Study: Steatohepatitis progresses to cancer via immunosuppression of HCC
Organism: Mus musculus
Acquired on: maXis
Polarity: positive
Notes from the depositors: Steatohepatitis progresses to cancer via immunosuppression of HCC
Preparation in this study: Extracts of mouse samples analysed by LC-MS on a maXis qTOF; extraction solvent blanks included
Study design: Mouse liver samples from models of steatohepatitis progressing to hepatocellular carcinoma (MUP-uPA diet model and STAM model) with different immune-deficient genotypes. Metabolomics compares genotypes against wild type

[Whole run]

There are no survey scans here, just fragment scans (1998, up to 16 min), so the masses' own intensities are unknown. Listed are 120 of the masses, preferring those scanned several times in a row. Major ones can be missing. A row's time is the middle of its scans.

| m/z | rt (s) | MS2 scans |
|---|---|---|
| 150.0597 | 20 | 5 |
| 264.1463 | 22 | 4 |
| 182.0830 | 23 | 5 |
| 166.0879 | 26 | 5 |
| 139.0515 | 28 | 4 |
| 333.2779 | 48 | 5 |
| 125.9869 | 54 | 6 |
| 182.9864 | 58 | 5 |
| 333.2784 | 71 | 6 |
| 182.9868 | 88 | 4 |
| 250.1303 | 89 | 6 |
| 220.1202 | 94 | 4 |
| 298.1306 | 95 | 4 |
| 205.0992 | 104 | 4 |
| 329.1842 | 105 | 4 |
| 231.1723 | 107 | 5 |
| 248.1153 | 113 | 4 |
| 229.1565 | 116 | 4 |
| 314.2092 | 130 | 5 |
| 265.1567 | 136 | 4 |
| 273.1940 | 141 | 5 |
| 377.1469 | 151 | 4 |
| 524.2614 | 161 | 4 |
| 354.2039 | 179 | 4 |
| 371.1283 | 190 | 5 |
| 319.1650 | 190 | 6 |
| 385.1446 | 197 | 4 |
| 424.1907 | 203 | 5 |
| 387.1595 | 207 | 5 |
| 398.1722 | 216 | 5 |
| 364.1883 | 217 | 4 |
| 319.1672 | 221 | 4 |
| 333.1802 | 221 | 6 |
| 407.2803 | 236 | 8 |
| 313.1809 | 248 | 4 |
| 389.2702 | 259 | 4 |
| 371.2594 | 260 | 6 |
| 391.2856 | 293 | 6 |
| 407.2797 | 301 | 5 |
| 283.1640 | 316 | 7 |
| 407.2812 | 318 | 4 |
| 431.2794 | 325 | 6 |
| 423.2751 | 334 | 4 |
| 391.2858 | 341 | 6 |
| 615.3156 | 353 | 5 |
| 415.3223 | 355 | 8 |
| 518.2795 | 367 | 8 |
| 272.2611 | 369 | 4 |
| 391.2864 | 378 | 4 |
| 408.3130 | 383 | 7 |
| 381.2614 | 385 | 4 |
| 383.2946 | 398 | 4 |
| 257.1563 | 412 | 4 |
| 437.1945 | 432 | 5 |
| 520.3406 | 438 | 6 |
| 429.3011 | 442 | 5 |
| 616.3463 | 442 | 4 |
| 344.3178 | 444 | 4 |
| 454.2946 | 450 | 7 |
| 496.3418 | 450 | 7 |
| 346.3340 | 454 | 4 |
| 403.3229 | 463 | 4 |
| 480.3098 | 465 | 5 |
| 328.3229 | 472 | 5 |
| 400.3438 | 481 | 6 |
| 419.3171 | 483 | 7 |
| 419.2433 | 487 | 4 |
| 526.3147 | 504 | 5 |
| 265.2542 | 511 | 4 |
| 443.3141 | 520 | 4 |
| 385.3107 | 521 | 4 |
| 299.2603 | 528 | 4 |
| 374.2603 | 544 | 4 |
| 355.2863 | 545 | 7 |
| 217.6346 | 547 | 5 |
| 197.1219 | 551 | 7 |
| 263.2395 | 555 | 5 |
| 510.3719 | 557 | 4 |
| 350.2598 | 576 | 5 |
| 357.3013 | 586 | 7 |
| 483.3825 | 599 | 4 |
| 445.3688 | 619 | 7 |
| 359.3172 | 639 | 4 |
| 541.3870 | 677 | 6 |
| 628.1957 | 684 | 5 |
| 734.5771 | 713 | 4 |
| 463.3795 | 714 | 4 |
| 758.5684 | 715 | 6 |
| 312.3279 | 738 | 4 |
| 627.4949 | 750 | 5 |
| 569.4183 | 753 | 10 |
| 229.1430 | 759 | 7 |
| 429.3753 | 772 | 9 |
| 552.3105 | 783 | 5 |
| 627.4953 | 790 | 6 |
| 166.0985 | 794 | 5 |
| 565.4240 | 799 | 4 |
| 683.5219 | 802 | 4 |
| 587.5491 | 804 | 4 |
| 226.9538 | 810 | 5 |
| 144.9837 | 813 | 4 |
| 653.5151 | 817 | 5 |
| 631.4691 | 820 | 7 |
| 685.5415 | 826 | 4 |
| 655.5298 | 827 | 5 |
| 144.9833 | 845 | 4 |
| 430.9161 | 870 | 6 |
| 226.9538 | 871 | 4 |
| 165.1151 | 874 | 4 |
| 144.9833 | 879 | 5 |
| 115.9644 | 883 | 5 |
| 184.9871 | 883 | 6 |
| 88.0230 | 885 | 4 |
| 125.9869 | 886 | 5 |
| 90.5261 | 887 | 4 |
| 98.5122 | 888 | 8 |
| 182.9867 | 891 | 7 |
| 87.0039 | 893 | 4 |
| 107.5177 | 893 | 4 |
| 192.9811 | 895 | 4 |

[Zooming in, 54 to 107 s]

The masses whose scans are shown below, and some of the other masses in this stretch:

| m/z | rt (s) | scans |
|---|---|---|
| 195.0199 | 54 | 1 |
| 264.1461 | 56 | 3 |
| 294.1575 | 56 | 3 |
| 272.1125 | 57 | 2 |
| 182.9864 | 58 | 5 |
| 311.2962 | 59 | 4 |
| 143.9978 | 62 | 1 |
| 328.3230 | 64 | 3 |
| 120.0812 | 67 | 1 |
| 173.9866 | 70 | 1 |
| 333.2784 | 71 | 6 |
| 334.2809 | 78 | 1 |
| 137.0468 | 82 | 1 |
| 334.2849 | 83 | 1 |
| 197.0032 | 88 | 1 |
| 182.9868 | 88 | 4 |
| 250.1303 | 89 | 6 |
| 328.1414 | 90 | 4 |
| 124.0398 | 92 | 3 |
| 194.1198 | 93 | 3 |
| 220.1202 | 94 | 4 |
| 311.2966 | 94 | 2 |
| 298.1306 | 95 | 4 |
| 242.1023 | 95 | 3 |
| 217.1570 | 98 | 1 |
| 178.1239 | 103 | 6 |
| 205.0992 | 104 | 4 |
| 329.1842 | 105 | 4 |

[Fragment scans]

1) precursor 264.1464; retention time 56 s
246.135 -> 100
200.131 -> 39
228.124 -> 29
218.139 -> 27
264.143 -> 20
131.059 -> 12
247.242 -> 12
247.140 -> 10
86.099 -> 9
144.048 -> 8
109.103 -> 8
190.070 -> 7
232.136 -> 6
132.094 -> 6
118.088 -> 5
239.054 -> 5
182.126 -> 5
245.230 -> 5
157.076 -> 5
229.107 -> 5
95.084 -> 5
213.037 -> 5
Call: Likely formula C11H21NO6 ([M+H]+, ion C11H22NO6+). Estimated probability 0.91.
Annotated peaks:
264.143 = precursor
246.135 = C11H20NO5+ (H2O lost)
229.107 = C11H17O5+ (H2O + NH3 lost)
228.124 = C11H18NO4+ (2 H2O lost)
218.139 = C10H20NO4+ (CH2O2 lost)
190.070 = C7H12NO5+ (C4H10O lost)
118.088 = C5H12NO2+ (C6H10O4 lost)
95.084 = C7H11+ (C4H11NO6 lost)
Possible structures for C11H21NO6 [M+H]+ (probability):
CC(C)CC(NCC(=O)C(O)C(O)CO)C(=O)O 19%
CC(C)CC(NCC1(O)OCC(O)C1O)C(=O)O (in silico) 11%
CCC(C)C(NCC(=O)C(O)C(O)CO)C(=O)O 4%
something else 66%

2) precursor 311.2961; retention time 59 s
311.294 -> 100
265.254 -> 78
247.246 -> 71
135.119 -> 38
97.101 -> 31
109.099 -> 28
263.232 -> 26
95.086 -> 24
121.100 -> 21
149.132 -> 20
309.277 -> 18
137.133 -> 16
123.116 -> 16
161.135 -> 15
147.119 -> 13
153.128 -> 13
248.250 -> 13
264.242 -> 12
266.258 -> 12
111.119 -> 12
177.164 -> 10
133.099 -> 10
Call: Likely formula C20H38O2 ([M+H]+, ion C20H39O2+). Estimated probability 0.92.
Annotated peaks:
311.294 = precursor
265.254 = C18H33O+ (C2H6O lost)
153.128 = C10H17O+ (C10H22O lost)
149.132 = C11H17+
137.133 = C10H17+ (C10H22O2 lost)
133.099 = C10H13+
123.116 = C9H15+ (C11H24O2 lost)
121.100 = C9H13+
109.099 = C8H13+
97.101 = C7H13+
95.086 = C7H11+

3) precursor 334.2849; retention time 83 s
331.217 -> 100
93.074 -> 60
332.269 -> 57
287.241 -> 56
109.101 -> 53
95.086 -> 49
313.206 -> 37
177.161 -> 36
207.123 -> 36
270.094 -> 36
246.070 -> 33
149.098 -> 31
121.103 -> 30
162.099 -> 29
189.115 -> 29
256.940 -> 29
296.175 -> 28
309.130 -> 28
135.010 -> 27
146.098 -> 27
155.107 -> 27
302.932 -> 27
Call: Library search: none. Formula: undetermined. Small ions: 121.103 C9H13+, 95.086 C7H11+.

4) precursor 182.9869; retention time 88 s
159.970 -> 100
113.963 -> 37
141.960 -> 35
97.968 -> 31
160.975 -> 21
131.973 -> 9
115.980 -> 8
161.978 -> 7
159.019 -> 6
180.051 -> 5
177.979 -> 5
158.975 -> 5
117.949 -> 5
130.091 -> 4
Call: Likely inorganic or metal-containing ion. Estimated probability 0.80.

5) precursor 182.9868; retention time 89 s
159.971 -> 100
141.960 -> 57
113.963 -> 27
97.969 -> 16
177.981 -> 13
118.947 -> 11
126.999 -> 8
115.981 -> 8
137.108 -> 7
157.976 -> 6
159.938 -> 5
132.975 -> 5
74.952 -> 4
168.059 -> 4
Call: Likely inorganic or metal-containing ion. Estimated probability 0.80.

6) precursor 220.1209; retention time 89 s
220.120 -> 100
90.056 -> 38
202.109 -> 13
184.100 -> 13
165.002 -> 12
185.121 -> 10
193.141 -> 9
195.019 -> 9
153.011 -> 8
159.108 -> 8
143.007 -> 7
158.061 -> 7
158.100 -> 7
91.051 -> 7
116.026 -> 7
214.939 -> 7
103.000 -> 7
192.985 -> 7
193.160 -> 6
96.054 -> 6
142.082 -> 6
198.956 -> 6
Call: The ion is C9H18NO5+. This scan alone may not settle the call.

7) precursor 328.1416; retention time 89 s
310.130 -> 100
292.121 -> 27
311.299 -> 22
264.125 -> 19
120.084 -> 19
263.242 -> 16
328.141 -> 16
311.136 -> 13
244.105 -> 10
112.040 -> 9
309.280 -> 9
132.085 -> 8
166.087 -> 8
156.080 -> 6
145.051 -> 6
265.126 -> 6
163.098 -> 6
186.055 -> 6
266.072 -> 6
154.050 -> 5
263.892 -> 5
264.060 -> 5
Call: Best ion formula, uncertain: C15H22NO7+. Estimated probability 0.59.
Annotated peaks:
328.141 = precursor
310.130 = C15H20NO6+ (H2O lost)
292.121 = C15H18NO5+ (2 H2O lost)
264.125 = C14H18NO4+ (CH2O2 + H2O lost)
166.087 = C9H12NO2+ (C6H10O5 lost)
156.080 = C11H10N+
154.050 = C7H8NO3+ (C8H14O4 lost)
145.051 = C6H9O4+ (C9H13NO3 lost)
112.040 = C5H6NO2+

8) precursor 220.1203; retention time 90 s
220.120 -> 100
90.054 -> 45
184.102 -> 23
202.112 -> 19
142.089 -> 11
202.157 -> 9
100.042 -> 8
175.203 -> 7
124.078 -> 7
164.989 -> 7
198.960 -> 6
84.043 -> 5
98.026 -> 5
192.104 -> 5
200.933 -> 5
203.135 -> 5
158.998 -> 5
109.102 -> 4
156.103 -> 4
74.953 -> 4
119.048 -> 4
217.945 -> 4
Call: Likely formula C9H17NO5 ([M+H]+, ion C9H18NO5+).

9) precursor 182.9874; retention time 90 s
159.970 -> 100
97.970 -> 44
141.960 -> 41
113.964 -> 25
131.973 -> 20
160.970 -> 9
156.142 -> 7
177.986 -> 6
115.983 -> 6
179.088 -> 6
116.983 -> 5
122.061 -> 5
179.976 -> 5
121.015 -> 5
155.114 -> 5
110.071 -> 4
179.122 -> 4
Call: Likely inorganic or metal-containing ion. Estimated probability 0.80.

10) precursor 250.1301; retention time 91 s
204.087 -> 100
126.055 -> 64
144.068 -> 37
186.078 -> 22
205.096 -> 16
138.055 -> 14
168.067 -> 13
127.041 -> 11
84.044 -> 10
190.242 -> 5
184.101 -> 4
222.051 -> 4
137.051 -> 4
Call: [M+H]+ of C10H19NO6; best candidate, uncertain: CCOC1OC(CO)C(O)C(O)C1NC(C)=O. Estimated probability 0.59.
Annotated peaks:
204.087 = C8H14NO5+ (C2H6O lost)
186.078 = C8H12NO4+
168.067 = C8H10NO3+
138.055 = C7H8NO2+
127.041 = C6H7O3+
126.055 = C6H8NO2+
84.044 = C4H6NO+ (C6H14O5 lost)
Possible structures for C10H19NO6 [M+H]+ (probability):
CCOC1OC(CO)C(O)C(O)C1NC(C)=O 59%
something else 41%

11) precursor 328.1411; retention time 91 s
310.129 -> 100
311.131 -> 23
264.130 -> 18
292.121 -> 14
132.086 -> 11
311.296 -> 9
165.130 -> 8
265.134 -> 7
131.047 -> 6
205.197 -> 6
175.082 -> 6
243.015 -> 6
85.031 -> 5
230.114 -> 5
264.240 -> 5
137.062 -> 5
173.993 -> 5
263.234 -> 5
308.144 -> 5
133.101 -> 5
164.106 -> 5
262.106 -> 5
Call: Likely formula C15H21NO7 ([M+H]+, ion C15H22NO7+). This scan alone may not settle the call. Estimated probability 0.74.
Annotated peaks:
310.129 = C15H20NO6+ (H2O lost)
292.121 = C15H18NO5+ (2 H2O lost)
262.106 = C14H16NO4+
164.106 = C10H14NO+ (C5H8O6 lost)
133.101 = C10H13+ (C5H9NO7 lost)

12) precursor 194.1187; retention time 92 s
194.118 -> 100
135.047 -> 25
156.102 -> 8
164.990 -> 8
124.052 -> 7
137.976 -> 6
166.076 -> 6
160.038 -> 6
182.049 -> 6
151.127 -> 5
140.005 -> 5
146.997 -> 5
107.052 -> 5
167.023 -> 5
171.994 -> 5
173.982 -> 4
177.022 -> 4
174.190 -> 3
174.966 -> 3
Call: Best ion formula, uncertain: C11H16NO2+. This scan alone may not settle the call.

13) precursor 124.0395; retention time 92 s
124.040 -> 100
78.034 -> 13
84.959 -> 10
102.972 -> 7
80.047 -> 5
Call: [M+H]+ of C6H5NO2; best candidate, uncertain: nicotinic acid, O=C(O)c1cccnc1.

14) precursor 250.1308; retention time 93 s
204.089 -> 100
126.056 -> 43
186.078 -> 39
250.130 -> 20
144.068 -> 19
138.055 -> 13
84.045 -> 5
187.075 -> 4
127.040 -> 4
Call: [M+H]+ of C10H19NO6; best candidate, uncertain: CCOC1OC(CO)C(O)C(O)C1NC(C)=O. Estimated probability 0.61. Likely class: Organooxygen compounds.
Annotated peaks:
250.130 = precursor
204.089 = C8H14NO5+ (C2H6O lost)
186.078 = C8H12NO4+
138.055 = C7H8NO2+
127.040 = C6H7O3+
126.056 = C6H8NO2+
84.045 = C4H6NO+ (C6H14O5 lost)
Possible structures for C10H19NO6 [M+H]+ (probability):
CCOC1OC(CO)C(O)C(O)C1NC(C)=O 61%
something else 39%

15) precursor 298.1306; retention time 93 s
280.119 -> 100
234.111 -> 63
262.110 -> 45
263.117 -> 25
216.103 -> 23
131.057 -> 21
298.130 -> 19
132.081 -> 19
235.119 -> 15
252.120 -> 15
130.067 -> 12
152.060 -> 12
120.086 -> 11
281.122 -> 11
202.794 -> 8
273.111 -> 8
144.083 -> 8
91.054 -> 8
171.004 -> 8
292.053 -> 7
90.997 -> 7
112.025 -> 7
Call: Best ion formula, uncertain: C14H20NO6+. Estimated probability 0.76.
Annotated peaks:
298.130 = precursor
280.119 = C14H18NO5+ (H2O lost)
262.110 = C14H16NO4+ (2 H2O lost)
252.120 = C13H18NO4+ (CH2O2 lost)
234.111 = C13H16NO3+ (CH2O2 + H2O lost)
216.103 = C13H14NO2+
132.081 = C9H10N+ (C5H10O6 lost)
130.067 = C9H8N+ (C5H12O6 lost)
112.025 = CH6NO5+ (C13H14O lost)
91.054 = C7H7+

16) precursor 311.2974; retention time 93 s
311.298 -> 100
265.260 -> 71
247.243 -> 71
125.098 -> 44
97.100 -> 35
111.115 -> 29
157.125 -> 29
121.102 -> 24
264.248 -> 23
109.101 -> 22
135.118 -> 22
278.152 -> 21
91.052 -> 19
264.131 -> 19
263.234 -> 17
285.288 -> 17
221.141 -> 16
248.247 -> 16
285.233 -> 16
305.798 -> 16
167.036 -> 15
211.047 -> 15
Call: The ion is C20H39O2+. This scan alone may not settle the call. Much of the strong signal is not assigned to this ion.

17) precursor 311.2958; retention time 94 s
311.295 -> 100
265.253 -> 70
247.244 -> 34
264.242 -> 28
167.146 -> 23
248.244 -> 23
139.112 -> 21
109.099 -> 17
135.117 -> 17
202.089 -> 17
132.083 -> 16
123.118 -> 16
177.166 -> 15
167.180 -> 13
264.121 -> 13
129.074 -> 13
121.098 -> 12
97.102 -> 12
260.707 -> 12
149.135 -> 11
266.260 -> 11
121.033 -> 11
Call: The ion is C20H39O2+.

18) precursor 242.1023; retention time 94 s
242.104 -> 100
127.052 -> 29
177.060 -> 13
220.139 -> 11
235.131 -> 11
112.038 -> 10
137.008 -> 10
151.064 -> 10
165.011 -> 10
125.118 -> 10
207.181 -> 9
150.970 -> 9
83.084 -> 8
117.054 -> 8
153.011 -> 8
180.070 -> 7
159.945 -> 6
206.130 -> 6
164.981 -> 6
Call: Comes out with scan 8, and the two masses fit one molecule, C9H17NO5, as [M+H]+ there and [M+Na]+ here. From this scan alone: Best ion formula, uncertain: C11H16NO5+. This scan alone may not settle the call.

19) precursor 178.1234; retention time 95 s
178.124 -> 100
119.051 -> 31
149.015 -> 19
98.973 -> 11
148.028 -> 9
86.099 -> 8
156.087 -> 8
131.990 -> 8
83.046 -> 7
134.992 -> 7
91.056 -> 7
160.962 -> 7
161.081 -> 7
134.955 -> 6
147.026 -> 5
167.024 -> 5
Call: The ion is C11H16NO+. This scan alone may not settle the call.

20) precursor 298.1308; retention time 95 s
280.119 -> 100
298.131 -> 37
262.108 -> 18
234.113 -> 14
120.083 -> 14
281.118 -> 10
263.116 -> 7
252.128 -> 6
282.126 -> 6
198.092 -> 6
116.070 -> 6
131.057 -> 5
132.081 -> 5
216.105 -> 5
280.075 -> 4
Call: Best ion formula, uncertain: C14H20NO6+. Estimated probability 0.55.
Annotated peaks:
298.131 = precursor
280.119 = C14H18NO5+ (H2O lost)
262.108 = C14H16NO4+ (2 H2O lost)
234.113 = C13H16NO3+ (CH2O2 + H2O lost)
198.092 = C13H12NO+
132.081 = C9H10N+ (C5H10O6 lost)
116.070 = C5H10NO2+ (C9H10O4 lost)

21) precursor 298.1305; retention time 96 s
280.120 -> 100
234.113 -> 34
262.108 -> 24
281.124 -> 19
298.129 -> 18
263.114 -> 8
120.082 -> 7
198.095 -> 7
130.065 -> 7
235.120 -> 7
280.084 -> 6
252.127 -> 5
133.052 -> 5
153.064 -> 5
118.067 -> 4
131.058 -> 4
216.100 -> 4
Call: Best ion formula, uncertain: C14H20NO6+. Estimated probability 0.59.
Annotated peaks:
298.129 = precursor
280.120 = C14H18NO5+ (H2O lost)
262.108 = C14H16NO4+ (2 H2O lost)
234.113 = C13H16NO3+ (CH2O2 + H2O lost)
216.100 = C13H14NO2+
198.095 = C6H16NO6+ (C8H4 lost)
130.065 = C9H8N+ (C5H12O6 lost)
120.082 = C8H10N+ (C6H10O6 lost)
118.067 = C8H8N+ (C6H12O6 lost)

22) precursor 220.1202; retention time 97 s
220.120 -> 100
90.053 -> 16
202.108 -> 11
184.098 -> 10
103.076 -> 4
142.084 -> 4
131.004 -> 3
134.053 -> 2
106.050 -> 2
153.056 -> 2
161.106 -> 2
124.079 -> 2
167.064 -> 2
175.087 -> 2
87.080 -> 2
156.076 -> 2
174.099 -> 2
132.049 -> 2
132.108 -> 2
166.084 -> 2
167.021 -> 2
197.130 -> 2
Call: The ion is C9H18NO5+.

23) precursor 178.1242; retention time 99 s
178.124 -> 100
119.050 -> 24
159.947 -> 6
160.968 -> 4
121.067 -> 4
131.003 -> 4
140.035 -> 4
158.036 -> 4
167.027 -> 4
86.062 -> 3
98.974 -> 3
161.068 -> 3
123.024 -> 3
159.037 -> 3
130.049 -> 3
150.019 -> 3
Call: The ion is C11H16NO+. This scan alone may not settle the call.

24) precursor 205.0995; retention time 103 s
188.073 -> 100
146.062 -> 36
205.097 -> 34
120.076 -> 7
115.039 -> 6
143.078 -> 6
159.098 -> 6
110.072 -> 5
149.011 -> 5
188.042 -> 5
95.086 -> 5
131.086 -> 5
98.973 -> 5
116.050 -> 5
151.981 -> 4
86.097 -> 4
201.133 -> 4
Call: The ion is C11H13N2O2+. This scan alone may not settle the call.

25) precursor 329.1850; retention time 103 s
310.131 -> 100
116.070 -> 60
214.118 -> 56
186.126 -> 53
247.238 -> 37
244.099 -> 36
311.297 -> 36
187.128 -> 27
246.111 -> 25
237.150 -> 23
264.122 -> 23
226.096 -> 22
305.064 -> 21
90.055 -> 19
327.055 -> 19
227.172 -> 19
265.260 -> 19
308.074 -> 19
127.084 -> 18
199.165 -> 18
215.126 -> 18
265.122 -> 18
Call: Best ion formula, uncertain: C14H25N4O5+. This scan alone may not settle the call. Much of the strong signal is not assigned to this ion.

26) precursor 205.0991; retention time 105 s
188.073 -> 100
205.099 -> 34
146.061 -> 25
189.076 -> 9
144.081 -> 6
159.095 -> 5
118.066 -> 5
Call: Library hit: Tryptophan; C11H12N2O2; [M+H]+; NC(Cc1c[nH]c2ccccc12)C(=O)O. Could also be O=C(O)CNCc1c[nH]c2ccccc12.
Annotated peaks:
205.099 = precursor
146.061 = C9H8NO+ (C2H5NO lost)
144.081 = C10H10N+ (CH3NO2 lost)
118.066 = C8H8N+ (C3H5NO2 lost)

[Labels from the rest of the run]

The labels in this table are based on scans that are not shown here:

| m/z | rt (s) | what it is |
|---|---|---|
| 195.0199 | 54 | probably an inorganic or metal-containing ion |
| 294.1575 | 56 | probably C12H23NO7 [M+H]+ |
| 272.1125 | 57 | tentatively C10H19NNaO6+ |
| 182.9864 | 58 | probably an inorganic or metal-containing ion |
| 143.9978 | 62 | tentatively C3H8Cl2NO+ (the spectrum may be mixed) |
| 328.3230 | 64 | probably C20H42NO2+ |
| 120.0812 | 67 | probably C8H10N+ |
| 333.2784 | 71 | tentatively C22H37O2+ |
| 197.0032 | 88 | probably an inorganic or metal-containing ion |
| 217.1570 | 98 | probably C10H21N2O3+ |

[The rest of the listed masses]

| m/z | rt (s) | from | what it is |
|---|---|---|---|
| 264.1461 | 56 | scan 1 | probably C11H21NO6 [M+H]+ |
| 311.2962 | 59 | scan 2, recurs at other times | probably C20H38O2 [M+H]+ (perhaps background, or a peak's tail) |
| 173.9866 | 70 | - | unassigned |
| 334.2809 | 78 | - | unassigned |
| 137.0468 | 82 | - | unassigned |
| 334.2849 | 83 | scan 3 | unassigned |
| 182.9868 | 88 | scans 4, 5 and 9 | probably an inorganic or metal-containing ion |
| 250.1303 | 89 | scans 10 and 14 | tentatively CCOC1OC(CO)C(O)C(O)C1NC(C)=O, C10H19NO6 [M+H]+ |
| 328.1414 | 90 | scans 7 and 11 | probably C15H21NO7 [M+H]+ |
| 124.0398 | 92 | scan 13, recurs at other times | tentatively nicotinic acid, C6H5NO2 [M+H]+ (perhaps background, or a peak's tail) |
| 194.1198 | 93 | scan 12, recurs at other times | tentatively C11H16NO2+ (perhaps background, or a peak's tail) |
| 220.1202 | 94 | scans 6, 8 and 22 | probably C9H17NO5 [M+H]+ |
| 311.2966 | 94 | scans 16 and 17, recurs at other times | probably C20H39O2+ (the spectrum may be mixed) (perhaps background, or a peak's tail) |
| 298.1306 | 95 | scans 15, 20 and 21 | tentatively C14H20NO6+ |
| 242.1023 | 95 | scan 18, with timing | tentatively C11H16NO5+, though it may just be [M+Na]+ of the molecule that gives 220.1202 (C9H17NO5) |
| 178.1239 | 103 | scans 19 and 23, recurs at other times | probably C11H16NO+ (perhaps background, or a peak's tail) |
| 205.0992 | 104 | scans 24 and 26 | putatively Tryptophan or an isomer, C11H12N2O2 [M+H]+ |
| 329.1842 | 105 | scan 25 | tentatively C14H25N4O5+ (the spectrum may be mixed) |